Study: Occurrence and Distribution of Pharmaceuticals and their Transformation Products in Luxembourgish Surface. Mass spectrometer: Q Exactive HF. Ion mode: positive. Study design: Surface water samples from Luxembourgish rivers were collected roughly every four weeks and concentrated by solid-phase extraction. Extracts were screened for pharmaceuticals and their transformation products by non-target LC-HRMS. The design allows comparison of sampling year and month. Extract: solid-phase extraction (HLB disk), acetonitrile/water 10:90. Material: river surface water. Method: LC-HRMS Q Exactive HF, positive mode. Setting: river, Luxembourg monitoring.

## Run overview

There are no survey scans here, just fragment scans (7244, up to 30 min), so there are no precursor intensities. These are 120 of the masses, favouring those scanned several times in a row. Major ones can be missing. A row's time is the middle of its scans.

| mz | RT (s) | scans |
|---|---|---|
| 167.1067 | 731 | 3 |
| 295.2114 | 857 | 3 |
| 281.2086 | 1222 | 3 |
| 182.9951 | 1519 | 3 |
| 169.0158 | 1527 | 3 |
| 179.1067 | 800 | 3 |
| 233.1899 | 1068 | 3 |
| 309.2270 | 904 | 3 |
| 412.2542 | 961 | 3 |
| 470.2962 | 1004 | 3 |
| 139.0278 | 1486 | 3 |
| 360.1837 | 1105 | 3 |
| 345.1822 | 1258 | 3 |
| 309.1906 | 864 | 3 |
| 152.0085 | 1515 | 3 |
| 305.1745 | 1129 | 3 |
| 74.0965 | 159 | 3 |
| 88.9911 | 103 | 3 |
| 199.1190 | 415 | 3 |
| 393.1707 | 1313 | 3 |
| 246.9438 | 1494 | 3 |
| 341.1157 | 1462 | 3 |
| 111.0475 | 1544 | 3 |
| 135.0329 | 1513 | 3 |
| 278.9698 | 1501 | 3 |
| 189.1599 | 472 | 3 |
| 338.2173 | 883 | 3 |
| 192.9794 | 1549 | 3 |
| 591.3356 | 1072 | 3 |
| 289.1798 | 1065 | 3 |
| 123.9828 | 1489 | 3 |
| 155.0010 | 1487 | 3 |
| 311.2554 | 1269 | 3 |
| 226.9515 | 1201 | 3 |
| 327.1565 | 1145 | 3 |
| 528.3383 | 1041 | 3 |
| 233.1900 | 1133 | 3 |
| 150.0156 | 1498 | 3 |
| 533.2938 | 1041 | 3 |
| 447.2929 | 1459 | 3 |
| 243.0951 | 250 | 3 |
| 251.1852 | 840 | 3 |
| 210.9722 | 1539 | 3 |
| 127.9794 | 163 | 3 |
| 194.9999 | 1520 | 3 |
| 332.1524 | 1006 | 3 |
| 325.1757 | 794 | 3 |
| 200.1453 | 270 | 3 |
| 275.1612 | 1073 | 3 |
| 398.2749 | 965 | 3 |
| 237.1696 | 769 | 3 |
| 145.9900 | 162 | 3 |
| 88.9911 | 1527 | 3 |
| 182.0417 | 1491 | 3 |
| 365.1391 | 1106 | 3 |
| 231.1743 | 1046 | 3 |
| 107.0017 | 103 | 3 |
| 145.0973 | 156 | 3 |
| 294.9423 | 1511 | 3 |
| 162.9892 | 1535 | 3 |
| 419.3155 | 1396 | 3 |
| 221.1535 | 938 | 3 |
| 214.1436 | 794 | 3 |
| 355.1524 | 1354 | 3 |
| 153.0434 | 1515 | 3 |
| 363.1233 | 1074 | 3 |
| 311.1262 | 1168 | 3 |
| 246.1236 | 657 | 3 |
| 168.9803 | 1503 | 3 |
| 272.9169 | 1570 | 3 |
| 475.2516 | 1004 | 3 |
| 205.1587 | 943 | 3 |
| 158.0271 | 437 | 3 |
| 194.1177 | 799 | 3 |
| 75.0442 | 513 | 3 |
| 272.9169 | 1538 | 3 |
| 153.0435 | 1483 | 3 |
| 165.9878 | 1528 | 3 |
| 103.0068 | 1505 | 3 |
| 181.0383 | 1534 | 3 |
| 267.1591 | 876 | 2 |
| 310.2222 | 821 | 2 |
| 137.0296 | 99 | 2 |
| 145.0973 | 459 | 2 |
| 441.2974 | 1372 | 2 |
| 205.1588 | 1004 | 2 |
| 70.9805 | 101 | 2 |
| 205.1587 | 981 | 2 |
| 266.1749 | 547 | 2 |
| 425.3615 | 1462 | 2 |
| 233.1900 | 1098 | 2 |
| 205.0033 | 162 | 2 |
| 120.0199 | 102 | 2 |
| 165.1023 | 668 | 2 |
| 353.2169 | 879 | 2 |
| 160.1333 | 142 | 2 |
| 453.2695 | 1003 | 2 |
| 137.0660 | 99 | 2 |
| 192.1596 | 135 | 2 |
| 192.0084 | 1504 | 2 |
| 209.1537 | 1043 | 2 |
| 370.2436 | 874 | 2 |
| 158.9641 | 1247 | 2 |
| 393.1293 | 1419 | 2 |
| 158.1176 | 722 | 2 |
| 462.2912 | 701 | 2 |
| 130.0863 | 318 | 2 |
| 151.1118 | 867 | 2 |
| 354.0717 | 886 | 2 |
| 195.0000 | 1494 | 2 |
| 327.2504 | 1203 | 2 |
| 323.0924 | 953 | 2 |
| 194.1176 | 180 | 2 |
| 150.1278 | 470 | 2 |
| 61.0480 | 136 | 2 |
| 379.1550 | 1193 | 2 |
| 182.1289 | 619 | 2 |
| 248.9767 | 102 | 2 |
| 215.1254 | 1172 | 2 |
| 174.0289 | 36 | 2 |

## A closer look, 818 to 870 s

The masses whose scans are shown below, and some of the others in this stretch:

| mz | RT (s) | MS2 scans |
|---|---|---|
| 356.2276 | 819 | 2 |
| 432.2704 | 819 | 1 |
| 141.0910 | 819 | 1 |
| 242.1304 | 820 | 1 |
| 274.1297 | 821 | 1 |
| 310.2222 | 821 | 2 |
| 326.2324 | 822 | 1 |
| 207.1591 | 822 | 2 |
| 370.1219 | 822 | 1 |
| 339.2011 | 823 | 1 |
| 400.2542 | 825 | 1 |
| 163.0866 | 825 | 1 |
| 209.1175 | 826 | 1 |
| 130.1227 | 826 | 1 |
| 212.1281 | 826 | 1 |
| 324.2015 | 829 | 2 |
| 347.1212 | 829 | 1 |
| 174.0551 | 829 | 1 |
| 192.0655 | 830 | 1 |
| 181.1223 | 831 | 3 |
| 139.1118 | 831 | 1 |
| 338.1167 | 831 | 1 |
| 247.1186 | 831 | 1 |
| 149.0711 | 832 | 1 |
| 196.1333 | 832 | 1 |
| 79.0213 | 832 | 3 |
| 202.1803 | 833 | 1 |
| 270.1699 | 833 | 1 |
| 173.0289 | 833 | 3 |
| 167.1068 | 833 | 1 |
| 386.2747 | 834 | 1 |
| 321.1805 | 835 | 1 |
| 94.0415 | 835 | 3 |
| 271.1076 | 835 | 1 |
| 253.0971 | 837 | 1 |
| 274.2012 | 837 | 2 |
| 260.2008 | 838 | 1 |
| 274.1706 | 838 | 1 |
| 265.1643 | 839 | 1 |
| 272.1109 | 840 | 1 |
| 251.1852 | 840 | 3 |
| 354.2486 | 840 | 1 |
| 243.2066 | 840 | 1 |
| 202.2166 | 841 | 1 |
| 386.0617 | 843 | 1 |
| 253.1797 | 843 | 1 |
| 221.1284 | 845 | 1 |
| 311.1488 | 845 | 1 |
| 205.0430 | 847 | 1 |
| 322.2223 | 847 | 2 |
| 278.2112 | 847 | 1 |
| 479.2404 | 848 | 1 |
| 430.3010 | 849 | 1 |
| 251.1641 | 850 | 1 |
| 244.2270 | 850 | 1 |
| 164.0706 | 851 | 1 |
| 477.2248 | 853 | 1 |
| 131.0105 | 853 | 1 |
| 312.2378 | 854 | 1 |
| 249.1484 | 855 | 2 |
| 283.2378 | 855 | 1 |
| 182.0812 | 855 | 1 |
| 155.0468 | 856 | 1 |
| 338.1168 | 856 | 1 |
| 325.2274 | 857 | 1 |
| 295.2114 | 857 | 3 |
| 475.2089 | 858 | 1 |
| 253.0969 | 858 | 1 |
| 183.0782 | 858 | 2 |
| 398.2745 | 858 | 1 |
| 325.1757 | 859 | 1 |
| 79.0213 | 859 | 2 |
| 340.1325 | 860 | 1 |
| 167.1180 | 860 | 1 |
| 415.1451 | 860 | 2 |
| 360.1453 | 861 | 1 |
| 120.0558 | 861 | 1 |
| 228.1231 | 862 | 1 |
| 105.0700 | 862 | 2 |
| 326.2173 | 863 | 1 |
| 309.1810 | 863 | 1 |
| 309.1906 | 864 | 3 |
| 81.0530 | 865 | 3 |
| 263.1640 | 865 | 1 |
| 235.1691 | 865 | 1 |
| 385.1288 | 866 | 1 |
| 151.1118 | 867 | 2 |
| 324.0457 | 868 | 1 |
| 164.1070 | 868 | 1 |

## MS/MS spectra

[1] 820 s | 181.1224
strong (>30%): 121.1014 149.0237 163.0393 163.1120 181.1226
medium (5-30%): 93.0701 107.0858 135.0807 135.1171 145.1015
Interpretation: C11H17O2+; most likely C11H16O2 as [M+H]+. No structure assigned. (p = 0.73).
Chance of each structure for C11H16O2 [M+H]+: Dihydroactinidiolide, CC1(C)CCCC2(C)OC(=O)C=C12, p=22%; none of these, p=78%
Annotated peaks: 93.0701: C7H9+ (loss of C4H8O2); 107.0858: C8H11+ (loss of C3H6O2); 121.1014: C9H13+ (loss of C2H4O2); 135.0807: C9H11O+ (loss of C2H6O); 135.1171: C10H15+ (loss of CH2O2); 145.1015: C11H13+ (loss of 2 H2O); 163.1120: C11H15O+ (loss of H2O); 181.1226: precursor

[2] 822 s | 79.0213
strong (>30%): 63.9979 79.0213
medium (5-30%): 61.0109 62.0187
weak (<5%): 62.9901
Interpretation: Best structure, with high confidence: Dimethyl sulfoxide, C[S+](C)[O-] (C2H6OS, [M+H]+). (p = 0.90).
Chance of each structure for C2H6OS [M+H]+: Dimethyl sulfoxide, C[S+](C)[O-], p=90%; none of these, p=10%
Annotated peaks: 61.0109: C2H5S+ (loss of H2O); 79.0213: precursor

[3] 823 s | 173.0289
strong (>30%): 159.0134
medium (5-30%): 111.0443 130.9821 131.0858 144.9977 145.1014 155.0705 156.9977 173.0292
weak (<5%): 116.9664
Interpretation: By mass alone: 111.0443 C6H7O2+. No formula scored well. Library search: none.

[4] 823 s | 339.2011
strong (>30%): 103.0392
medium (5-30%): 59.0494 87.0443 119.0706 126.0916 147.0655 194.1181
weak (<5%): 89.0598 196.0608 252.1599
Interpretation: Best ion formula, uncertain: C15H31O8+. (p = 0.51).
Annotated peaks: 59.0494: C3H7O+; 87.0443: C4H7O2+; 103.0392: C4H7O3+; 119.0706: C5H11O3+; 147.0655: C6H11O4+

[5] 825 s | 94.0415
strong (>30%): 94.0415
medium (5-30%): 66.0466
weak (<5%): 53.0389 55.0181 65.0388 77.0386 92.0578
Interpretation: Mass differences fit CO to 66.0466. By mass alone: 65.0388 C5H5+, 55.0181 C3H3O+, 53.0389 C4H5+. No formula scored well. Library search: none.

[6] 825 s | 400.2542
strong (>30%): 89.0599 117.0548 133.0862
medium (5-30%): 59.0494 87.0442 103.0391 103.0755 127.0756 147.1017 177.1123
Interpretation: C17H38NO9+; most likely C17H34O9 as [M+NH4]+. No structure assigned. (p = 0.84).
Chance of each structure for C17H34O9 [M+NH4]+: CCOCCOCCOCCOCCOCCOCCOCC(=O)OC, p=50%; CCOC(=O)CCOCCOCCOCCOCCOCCOCCO, p=14%; none of these, p=36%
Annotated peaks: 59.0494: C3H7O+; 87.0442: C4H7O2+; 89.0599: C4H9O2+; 103.0391: C4H7O3+; 103.0755: C5H11O2+; 117.0548: C5H9O3+; 127.0756: C7H11O2+; 133.0862: C6H13O3+; 147.1017: C7H15O3+; 177.1123: C8H17O4+

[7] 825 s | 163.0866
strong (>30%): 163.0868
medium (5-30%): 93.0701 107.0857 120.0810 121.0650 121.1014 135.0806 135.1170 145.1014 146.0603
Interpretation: C9H11N2O+; most likely C9H10N2O as [M+H]+. No structure assigned. (p = 0.75).
Chance of each structure for C9H10N2O [M+H]+: Aminorex, NC1=NCC(c2ccccc2)O1, p=34%; 1,2,4,5-tetrahydro-2,4-benzodiazepin-3-one, O=C1NCc2ccccc2CN1, p=21%; none of these, p=45%
Annotated peaks: 93.0701: C7H9+ (loss of C2H2N2O); 107.0857: C8H11+ (loss of CN2O); 120.0810: C8H10N+ (loss of HNCO); 121.0650: C8H9O+ (loss of CH2N2); 146.0603: C9H8NO+ (loss of NH3); 163.0868: precursor

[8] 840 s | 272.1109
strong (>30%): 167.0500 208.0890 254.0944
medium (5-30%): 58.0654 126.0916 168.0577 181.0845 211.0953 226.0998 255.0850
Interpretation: Best ion formula, uncertain: C15H15N2O3+. What was isolated is the M+1 isotope of that ion.

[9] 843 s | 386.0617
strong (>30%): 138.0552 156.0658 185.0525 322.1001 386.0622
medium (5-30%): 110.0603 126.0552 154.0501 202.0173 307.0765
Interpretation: C15H14F2N3O5S+; most likely C15H13F2N3O5S as [M+H]+. No structure assigned. (p = 0.94). Likely class: Benzimidazoles.
Chance of each structure for C15H13F2N3O5S [M+H]+: COc1c(CS(=O)(=O)c2nc3ccc(OC(F)F)cc3[nH]2)[nH]ccc1=O (in silico), p=18%; none of these, p=82%
Annotated peaks: 110.0603: C6H8NO+; 126.0552: C6H8NO2+; 138.0552: C7H8NO2+; 185.0525: C8H7F2N2O+; 202.0173: C7H8NO4S+; 307.0765: C14H11F2N3O3+•; 322.1001: C15H14F2N3O3+ (loss of O2S); 386.0622: precursor

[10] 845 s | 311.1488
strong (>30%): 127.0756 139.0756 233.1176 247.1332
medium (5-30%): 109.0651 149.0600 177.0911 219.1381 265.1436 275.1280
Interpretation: C16H23O6+; most likely C16H22O6 as [M+H]+. No structure assigned. (p = 0.91).
Annotated peaks: 109.0651: C7H9O+; 127.0756: C7H11O2+; 139.0756: C8H11O2+; 149.0600: C9H9O2+; 177.0911: C11H13O2+; 219.1381: C14H19O2+ (loss of C2H4O4); 233.1176: C14H17O3+ (loss of C2H6O3); 247.1332: C15H19O3+ (loss of CH2O2 + H2O); 265.1436: C15H21O4+ (loss of CH2O2); 275.1280: C16H19O4+ (loss of 2 H2O)

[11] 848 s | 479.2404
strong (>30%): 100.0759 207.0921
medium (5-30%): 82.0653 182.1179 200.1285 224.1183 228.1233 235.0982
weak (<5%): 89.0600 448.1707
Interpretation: C25H31N6O4+; most likely C25H30N6O4 as [M+H]+. No structure assigned. (p = 0.95).
Annotated peaks: 82.0653: C5H8N+; 100.0759: C5H10NO+; 182.1179: C10H16NO2+; 200.1285: C10H18NO3+; 207.0921: C14H11N2+; 224.1183: C14H14N3+; 228.1233: C11H18NO4+; 235.0982: C14H11N4+

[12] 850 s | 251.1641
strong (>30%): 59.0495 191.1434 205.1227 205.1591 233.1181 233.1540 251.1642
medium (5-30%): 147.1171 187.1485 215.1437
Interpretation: C15H23O3+; most likely C15H22O3 as [M+H]+. No structure assigned. (p = 0.89).
Annotated peaks: 59.0495: C3H7O+; 147.1171: C11H15+; 187.1485: C14H19+ (loss of CH2O2 + H2O); 191.1434: C13H19O+ (loss of C2H4O2); 205.1227: C13H17O2+ (loss of C2H6O); 205.1591: C14H21O+ (loss of CH2O2); 215.1437: C15H19O+ (loss of 2 H2O); 233.1540: C15H21O2+ (loss of H2O); 251.1642: precursor

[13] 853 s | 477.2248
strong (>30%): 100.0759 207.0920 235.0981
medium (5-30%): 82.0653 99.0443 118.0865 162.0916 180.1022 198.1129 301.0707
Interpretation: C25H29N6O4+; most likely C25H28N6O4 as [M+H]+. No structure assigned. (p = 0.80).
Annotated peaks: 82.0653: C5H8N+; 99.0443: C5H7O2+; 100.0759: C5H10NO+; 118.0865: C5H12NO2+; 162.0916: C10H12NO+; 180.1022: C10H14NO2+; 198.1129: C10H16NO3+; 207.0920: C14H11N2+; 235.0981: C14H11N4+

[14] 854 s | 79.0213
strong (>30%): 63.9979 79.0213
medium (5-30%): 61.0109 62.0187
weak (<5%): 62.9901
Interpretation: Best structure, with high confidence: Dimethyl sulfoxide, C[S+](C)[O-] (C2H6OS, [M+H]+). (p = 0.90).
Chance of each structure for C2H6OS [M+H]+: Dimethyl sulfoxide, C[S+](C)[O-], p=90%; none of these, p=10%
Annotated peaks: 61.0109: C2H5S+ (loss of H2O); 79.0213: precursor

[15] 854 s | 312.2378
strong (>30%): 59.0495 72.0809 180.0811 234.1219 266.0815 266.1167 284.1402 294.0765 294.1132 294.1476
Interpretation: Best ion formula, uncertain: C14H34NO6+. Another ion of the same compound would help confirm this.

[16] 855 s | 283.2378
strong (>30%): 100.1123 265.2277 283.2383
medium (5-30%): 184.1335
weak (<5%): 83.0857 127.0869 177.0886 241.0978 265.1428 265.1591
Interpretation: C16H31N2O2+; most likely C16H30N2O2 as [M+H]+. No structure assigned. (p = 0.84).
Chance of each structure for C16H30N2O2 [M+H]+: 1,8-diazacyclooctadecane-9,18-dione, O=C1CCCCCCCCC(=O)NCCCCCCN1, p=45%; none of these, p=55%
Annotated peaks: 100.1123: C6H14N+; 127.0869: C6H11N2O+; 184.1335: C10H18NO2+ (loss of C6H13N); 265.2277: C16H29N2O+ (loss of H2O); 283.2383: precursor

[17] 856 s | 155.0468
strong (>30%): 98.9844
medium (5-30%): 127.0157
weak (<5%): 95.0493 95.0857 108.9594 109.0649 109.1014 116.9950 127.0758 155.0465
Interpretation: Likely Diethyl hydrogen phosphate, CCOP(=O)(O)OCC (C4H11O4P, [M+H]+). (p = 0.89).
Chance of each structure for C4H11O4P [M+H]+: Diethyl hydrogen phosphate, CCOP(=O)(O)OCC, p=89%; none of these, p=11%
Annotated peaks: 98.9844: H4O4P+ (loss of C4H8); 127.0157: C2H8O4P+ (loss of C2H4); 155.0465: precursor

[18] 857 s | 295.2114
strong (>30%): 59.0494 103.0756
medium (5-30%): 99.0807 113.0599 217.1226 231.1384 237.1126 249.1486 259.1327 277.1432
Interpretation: C14H31O6+; most likely C14H30O6 as [M+H]+. No structure assigned. (p = 0.95).
Chance of each structure for C14H30O6 [M+H]+: CC(O)COC(C)COC(C)COC(C)COCCO (in silico), p=13%; none of these, p=87%
Annotated peaks: 59.0494: C3H7O+; 99.0807: C6H11O+; 103.0756: C5H11O2+; 113.0599: C6H9O2+

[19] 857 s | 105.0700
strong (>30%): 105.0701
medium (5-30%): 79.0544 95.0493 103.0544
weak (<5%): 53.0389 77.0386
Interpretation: The ion is C8H9+.

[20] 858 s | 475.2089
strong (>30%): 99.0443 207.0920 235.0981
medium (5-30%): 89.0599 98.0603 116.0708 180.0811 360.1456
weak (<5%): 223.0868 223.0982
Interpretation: C25H27N6O4+; most likely C25H26N6O4 as [M+H]+. No structure assigned. (p = 0.94).
Annotated peaks: 98.0603: C5H8NO+; 99.0443: C5H7O2+; 116.0708: C5H10NO2+; 180.0811: C13H10N+; 207.0920: C14H11N2+; 223.0868: C14H11N2O+; 223.0982: C13H11N4+; 235.0981: C14H11N4+; 360.1456: C20H18N5O2+

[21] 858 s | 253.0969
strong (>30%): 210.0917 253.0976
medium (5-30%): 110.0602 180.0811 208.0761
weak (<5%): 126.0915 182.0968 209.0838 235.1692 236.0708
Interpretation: [M+H]+ of C15H12N2O2; best candidate, uncertain: Oxcarbazepine, NC(=O)N1c2ccccc2CC(=O)c2ccccc21. (p = 0.59).
Chance of each structure for C15H12N2O2 [M+H]+: Oxcarbazepine, NC(=O)N1c2ccccc2CC(=O)c2ccccc21, p=59%; Carbamazepine-10,11-epoxide, NC(=O)N1c2ccccc2C2OC2c2ccccc21, p=19%; none of these, p=22%
Annotated peaks: 110.0602: C6H8NO+; 180.0811: C13H10N+ (loss of C2H3NO2); 208.0761: C14H10NO+ (loss of CH3NO); 210.0917: C14H12NO+ (loss of HNCO); 253.0976: precursor

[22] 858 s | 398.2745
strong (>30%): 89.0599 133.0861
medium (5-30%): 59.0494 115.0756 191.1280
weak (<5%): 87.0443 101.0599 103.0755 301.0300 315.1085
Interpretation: C18H40NO8+; most likely C18H36O8 as [M+NH4]+. No structure assigned. (p = 0.85).
Annotated peaks: 59.0494: C3H7O+; 89.0599: C4H9O2+; 101.0599: C5H9O2+; 115.0756: C6H11O2+; 133.0861: C6H13O3+; 191.1280: C9H19O4+

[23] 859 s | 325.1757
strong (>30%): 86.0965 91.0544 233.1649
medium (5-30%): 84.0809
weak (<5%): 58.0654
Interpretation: Formula C16H24N2O5 ([M+H]+), rings plus double bonds: 6. No structure assigned.
Annotated peaks: 84.0809: C5H10N+; 86.0965: C5H12N+; 91.0544: C7H7+; 233.1649: C14H21N2O+ (loss of C2H4O4)

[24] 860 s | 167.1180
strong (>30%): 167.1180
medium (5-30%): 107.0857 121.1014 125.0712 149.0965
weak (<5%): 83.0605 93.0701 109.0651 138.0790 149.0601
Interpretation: C9H15N2O+; most likely C9H14N2O as [M+H]+. No structure assigned. (p = 0.75).
Annotated peaks: 83.0605: C4H7N2+ (loss of C5H8O); 93.0701: C7H9+ (loss of C2H6N2O); 107.0857: C8H11+ (loss of CH4N2O); 109.0651: C7H9O+ (loss of C2H6N2); 125.0712: C6H9N2O+ (loss of C3H6); 138.0790: C7H10N2O+•; 167.1180: precursor

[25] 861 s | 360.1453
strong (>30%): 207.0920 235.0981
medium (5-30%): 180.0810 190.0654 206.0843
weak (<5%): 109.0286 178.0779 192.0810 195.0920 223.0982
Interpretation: C20H18N5O2+; most likely C20H17N5O2 as [M+H]+. No structure assigned. (p = 0.92).
Annotated peaks: 180.0810: C13H10N+; 190.0654: C14H8N+; 207.0920: C14H11N2+; 235.0981: C14H11N4+

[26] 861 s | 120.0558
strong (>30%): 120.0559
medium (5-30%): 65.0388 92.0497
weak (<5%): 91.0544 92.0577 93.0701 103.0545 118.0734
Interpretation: The ion is C6H6N3+.

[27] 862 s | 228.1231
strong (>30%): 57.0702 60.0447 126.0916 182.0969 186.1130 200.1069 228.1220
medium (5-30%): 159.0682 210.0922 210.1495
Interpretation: Best ion formula, uncertain: C11H18NO4+. (p = 0.84).
Annotated peaks: 57.0702: C4H9+; 60.0447: C2H6NO+; 126.0916: C7H12NO+; 159.0682: C10H9NO+•; 186.1130: C9H16NO3+ (loss of C2H2O); 228.1220: precursor

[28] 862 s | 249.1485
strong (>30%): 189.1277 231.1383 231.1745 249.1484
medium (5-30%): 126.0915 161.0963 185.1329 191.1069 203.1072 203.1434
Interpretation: The ion is C15H21O3+. (p = 1.00).
Annotated peaks: 161.0963: C11H13O+ (loss of C4H8O2); 185.1329: C14H17+ (loss of CH2O2 + H2O); 189.1277: C13H17O+ (loss of C2H4O2); 191.1069: C12H15O2+ (loss of C3H6O); 203.1072: C13H15O2+ (loss of C2H6O); 203.1434: C14H19O+ (loss of CH2O2); 231.1383: C15H19O2+ (loss of H2O); 249.1484: precursor

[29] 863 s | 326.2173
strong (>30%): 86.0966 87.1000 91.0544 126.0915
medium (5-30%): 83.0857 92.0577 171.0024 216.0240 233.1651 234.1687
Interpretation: By mass alone: 126.0915 C7H12NO+, 91.0544 C7H7+, 86.0966 C5H12N+, 83.0857 C6H11+. Commonly read as 91.0544 (benzyl or tropylium), 86.0966 (leucine or isoleucine immonium), though other structures fit. No formula scored well. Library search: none.

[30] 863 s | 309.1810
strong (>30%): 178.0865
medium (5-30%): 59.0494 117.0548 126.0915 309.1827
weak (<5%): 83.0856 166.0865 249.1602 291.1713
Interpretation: The ion is C16H25N2O4+. (p = 0.93).
Annotated peaks: 59.0494: C3H7O+; 117.0548: C5H9O3+; 126.0915: C7H12NO+; 166.0865: C9H12NO2+; 178.0865: C10H12NO2+; 291.1713: C16H23N2O3+ (loss of H2O); 309.1827: precursor

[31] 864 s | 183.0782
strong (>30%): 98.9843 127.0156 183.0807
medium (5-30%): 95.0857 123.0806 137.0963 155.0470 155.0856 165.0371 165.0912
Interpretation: Mass differences fit C2H4 to 155.0470, C4H8 to 127.0156. By mass alone: 95.0857 C7H11+. Ranked ion formulas (unconfirmed): C6H16O4P+ 0.10. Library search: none.

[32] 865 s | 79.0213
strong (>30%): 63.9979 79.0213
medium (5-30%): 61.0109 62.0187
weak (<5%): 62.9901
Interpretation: Best structure, with high confidence: Dimethyl sulfoxide, C[S+](C)[O-] (C2H6OS, [M+H]+). (p = 0.90).
Chance of each structure for C2H6OS [M+H]+: Dimethyl sulfoxide, C[S+](C)[O-], p=90%; none of these, p=10%
Annotated peaks: 61.0109: C2H5S+ (loss of H2O); 79.0213: precursor

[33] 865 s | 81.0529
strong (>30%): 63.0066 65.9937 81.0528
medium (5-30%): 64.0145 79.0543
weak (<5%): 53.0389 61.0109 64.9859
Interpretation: Best ion formula, uncertain: C5H6N+. What was isolated is the M+1 isotope of that ion.

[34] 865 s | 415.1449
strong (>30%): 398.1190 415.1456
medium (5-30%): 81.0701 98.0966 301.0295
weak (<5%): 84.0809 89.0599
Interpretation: Best structure, with high confidence: flecainide, O=C(NCC1CCCCN1)c1cc(OCC(F)(F)F)ccc1OCC(F)(F)F (C17H20F6N2O3, [M+H]+). (p = 0.95).
Chance of each structure for C17H20F6N2O3 [M+H]+: flecainide, O=C(NCC1CCCCN1)c1cc(OCC(F)(F)F)ccc1OCC(F)(F)F, p=95%; none of these, p=5%
Annotated peaks: 81.0701: C6H9+; 98.0966: C6H12N+ from *CC1CCCCN1; 301.0295: C11H7F6O3+ from *C(=O)c1cc(OCC(F)(F)F)ccc1OCC(F)(F)F; 398.1190: C17H18F6NO3+ (loss of NH3); 415.1456: precursor

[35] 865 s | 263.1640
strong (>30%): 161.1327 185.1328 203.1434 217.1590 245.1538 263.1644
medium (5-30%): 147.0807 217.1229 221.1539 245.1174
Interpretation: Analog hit: Terrecyclic Acid | C=C1C(=O)CC2C3CCC(C(=O)O)C12CC3(C)C | [M+H]+ | delta +14.0157 | +CH2. So [M+H]+ of C16H22O3. The formula is firmer than the structure.
Annotated peaks: 147.0807: C10H11O+; 161.1327: C12H17+; 185.1328: C14H17+ (loss of C2H6O3); 203.1434: C14H19O+ (loss of C2H4O2); 217.1590: C15H21O+ (loss of CH2O2); 221.1539: C14H21O2+ (loss of C2H2O); 245.1538: C16H21O2+ (loss of H2O); 263.1644: precursor

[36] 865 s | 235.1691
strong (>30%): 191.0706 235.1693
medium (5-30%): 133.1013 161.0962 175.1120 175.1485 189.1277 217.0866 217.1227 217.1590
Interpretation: Mass differences fit H2O to 217.1590, C2H6O to 189.1277, C2H4O2 to 175.1485. By mass alone: 133.1013 C10H13+. No formula scored well. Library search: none.

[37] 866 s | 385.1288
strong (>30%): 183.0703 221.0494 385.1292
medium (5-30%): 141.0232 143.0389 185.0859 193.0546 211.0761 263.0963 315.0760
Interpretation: C14H21N6O5S+; most likely C14H20N6O5S as [M+H]+. No structure assigned. (p = 0.89).
Chance of each structure for C14H20N6O5S [M+H]+: CCCSc1nc(N)c2nnn(C3CC(OCC(=O)O)C(O)C3O)c2n1 (in silico), p=18%; none of these, p=82%
Annotated peaks: 141.0232: C4H5N4S+; 143.0389: C4H7N4S+; 183.0703: C7H11N4S+; 185.0859: C7H13N4S+; 193.0546: C8H9N4S+; 221.0494: C9H9N4OS+; 315.0760: C11H15N4O5S+ (loss of C3H6N2); 385.1292: precursor

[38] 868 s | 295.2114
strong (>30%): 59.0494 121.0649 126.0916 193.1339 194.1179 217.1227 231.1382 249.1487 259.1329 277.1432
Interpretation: The ion is C14H31O6+. A better scan would help confirm this.

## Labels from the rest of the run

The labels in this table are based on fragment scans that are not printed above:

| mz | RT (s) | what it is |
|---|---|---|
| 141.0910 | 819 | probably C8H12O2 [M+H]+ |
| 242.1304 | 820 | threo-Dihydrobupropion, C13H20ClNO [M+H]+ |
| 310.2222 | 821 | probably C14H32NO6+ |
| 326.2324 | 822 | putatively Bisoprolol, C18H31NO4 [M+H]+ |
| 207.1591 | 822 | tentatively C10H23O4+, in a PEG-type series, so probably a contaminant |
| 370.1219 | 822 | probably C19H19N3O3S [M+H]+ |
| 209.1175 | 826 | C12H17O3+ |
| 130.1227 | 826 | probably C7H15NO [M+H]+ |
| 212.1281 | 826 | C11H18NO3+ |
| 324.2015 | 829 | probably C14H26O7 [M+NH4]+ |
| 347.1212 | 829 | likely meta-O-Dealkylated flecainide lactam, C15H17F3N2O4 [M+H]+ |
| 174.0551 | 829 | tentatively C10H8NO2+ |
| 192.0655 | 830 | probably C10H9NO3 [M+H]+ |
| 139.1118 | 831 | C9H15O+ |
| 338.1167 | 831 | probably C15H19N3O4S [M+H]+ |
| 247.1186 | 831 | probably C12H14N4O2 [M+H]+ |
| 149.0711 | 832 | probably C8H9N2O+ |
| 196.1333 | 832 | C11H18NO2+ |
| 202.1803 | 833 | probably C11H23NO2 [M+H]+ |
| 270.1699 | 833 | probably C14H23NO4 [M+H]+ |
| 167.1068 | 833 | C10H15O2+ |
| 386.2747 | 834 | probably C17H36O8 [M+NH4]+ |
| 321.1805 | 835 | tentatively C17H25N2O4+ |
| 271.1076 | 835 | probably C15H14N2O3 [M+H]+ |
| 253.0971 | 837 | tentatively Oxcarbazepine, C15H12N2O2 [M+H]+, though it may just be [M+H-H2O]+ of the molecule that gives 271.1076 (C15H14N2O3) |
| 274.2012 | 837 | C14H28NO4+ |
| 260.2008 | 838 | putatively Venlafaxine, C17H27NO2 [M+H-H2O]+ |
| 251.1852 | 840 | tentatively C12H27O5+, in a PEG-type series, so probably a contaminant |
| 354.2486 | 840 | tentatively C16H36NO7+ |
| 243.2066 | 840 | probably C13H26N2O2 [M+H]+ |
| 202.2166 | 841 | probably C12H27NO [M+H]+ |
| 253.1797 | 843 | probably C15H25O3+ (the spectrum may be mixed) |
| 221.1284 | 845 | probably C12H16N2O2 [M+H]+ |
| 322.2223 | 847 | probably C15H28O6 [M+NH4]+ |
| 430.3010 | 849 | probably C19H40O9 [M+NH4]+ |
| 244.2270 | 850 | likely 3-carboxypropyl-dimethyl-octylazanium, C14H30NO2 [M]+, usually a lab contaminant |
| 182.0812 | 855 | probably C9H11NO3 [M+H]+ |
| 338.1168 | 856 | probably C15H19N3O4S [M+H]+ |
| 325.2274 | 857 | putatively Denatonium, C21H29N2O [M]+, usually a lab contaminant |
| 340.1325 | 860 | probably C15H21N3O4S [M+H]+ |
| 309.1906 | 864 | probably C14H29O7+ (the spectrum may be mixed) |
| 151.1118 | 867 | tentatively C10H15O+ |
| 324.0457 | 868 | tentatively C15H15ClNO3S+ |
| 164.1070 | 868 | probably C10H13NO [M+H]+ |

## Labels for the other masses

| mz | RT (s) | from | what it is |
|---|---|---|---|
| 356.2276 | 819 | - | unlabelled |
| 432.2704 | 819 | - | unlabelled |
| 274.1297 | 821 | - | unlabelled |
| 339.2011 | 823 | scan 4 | tentatively C15H31O8+ |
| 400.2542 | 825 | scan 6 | probably C17H34O9 [M+NH4]+ |
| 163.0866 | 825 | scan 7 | probably C9H10N2O [M+H]+ |
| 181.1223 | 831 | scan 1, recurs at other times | probably C11H16O2 [M+H]+ (perhaps background, or a peak's tail) |
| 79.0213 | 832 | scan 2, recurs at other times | Dimethyl sulfoxide, C2H6OS [M+H]+, usually a lab contaminant (perhaps background, or a peak's tail) |
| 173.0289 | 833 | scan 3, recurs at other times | unlabelled (perhaps background, or a peak's tail) |
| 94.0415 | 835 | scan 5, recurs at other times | unlabelled (perhaps background, or a peak's tail) |
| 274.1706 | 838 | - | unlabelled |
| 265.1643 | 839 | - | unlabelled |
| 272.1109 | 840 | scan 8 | perhaps an isotope peak of C15H15N2O3+ |
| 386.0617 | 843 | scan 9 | probably C15H13F2N3O5S [M+H]+ |
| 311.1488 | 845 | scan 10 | probably C16H22O6 [M+H]+ |
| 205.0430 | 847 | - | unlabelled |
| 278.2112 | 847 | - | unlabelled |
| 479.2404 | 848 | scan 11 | probably C25H30N6O4 [M+H]+ |
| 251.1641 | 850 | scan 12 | probably C15H22O3 [M+H]+ |
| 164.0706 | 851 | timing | probably [M+H-H2O]+ of the molecule that gives 182.0812 (C9H11NO3) |
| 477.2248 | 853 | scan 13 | probably C25H28N6O4 [M+H]+ |
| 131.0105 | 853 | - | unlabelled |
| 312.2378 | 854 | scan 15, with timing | probably [M+NH4]+ of the molecule that gives 295.2114 (C14H30O6), in a PEG-type series, so probably a contaminant |
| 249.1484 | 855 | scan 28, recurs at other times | C15H21O3+ (perhaps background, or a peak's tail) |
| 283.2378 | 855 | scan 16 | probably C16H30N2O2 [M+H]+ |
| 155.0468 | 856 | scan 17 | likely Diethyl hydrogen phosphate, C4H11O4P [M+H]+, usually a lab contaminant |
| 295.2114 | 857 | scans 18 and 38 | probably C14H30O6 [M+H]+, in a PEG-type series, so probably a contaminant |
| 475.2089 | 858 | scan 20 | probably C25H26N6O4 [M+H]+ |
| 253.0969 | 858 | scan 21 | tentatively Oxcarbazepine, C15H12N2O2 [M+H]+ |
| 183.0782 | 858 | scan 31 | unlabelled |
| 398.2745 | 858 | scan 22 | probably C18H36O8 [M+NH4]+ |
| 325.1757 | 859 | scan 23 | probably C16H24N2O5 [M+H]+ |
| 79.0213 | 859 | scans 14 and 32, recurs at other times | Dimethyl sulfoxide, C2H6OS [M+H]+, usually a lab contaminant (perhaps background, or a peak's tail) |
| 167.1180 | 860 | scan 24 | probably C9H14N2O [M+H]+ |
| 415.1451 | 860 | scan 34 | flecainide, C17H20F6N2O3 [M+H]+ |
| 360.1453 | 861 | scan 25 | probably C20H17N5O2 [M+H]+ |
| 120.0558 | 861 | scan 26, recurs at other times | probably C6H6N3+ (perhaps background, or a peak's tail) |
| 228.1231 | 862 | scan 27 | tentatively C11H18NO4+ |
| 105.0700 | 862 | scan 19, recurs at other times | probably C8H9+ (perhaps background, or a peak's tail) |
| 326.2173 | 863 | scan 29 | unlabelled |
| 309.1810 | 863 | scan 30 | C16H25N2O4+ |
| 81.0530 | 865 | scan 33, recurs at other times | perhaps an isotope peak of C5H6N+ (perhaps background, or a peak's tail) |
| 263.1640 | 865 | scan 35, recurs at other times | probably C16H22O3 [M+H]+ (perhaps background, or a peak's tail) |
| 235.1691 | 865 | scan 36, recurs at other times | unlabelled (perhaps background, or a peak's tail) |
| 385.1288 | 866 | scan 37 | probably C14H20N6O5S [M+H]+ |

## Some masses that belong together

- At 855 s, 2 masses probably come from one molecule, C9H11NO3: 182.0812 [M+H]+ and 164.0706 [M+H-H2O]+.
- At 857 s, 2 masses probably come from one molecule, C14H30O6, in a PEG-type series, so probably a contaminant: 295.2114 [M+H]+ and 312.2378 [M+NH4]+.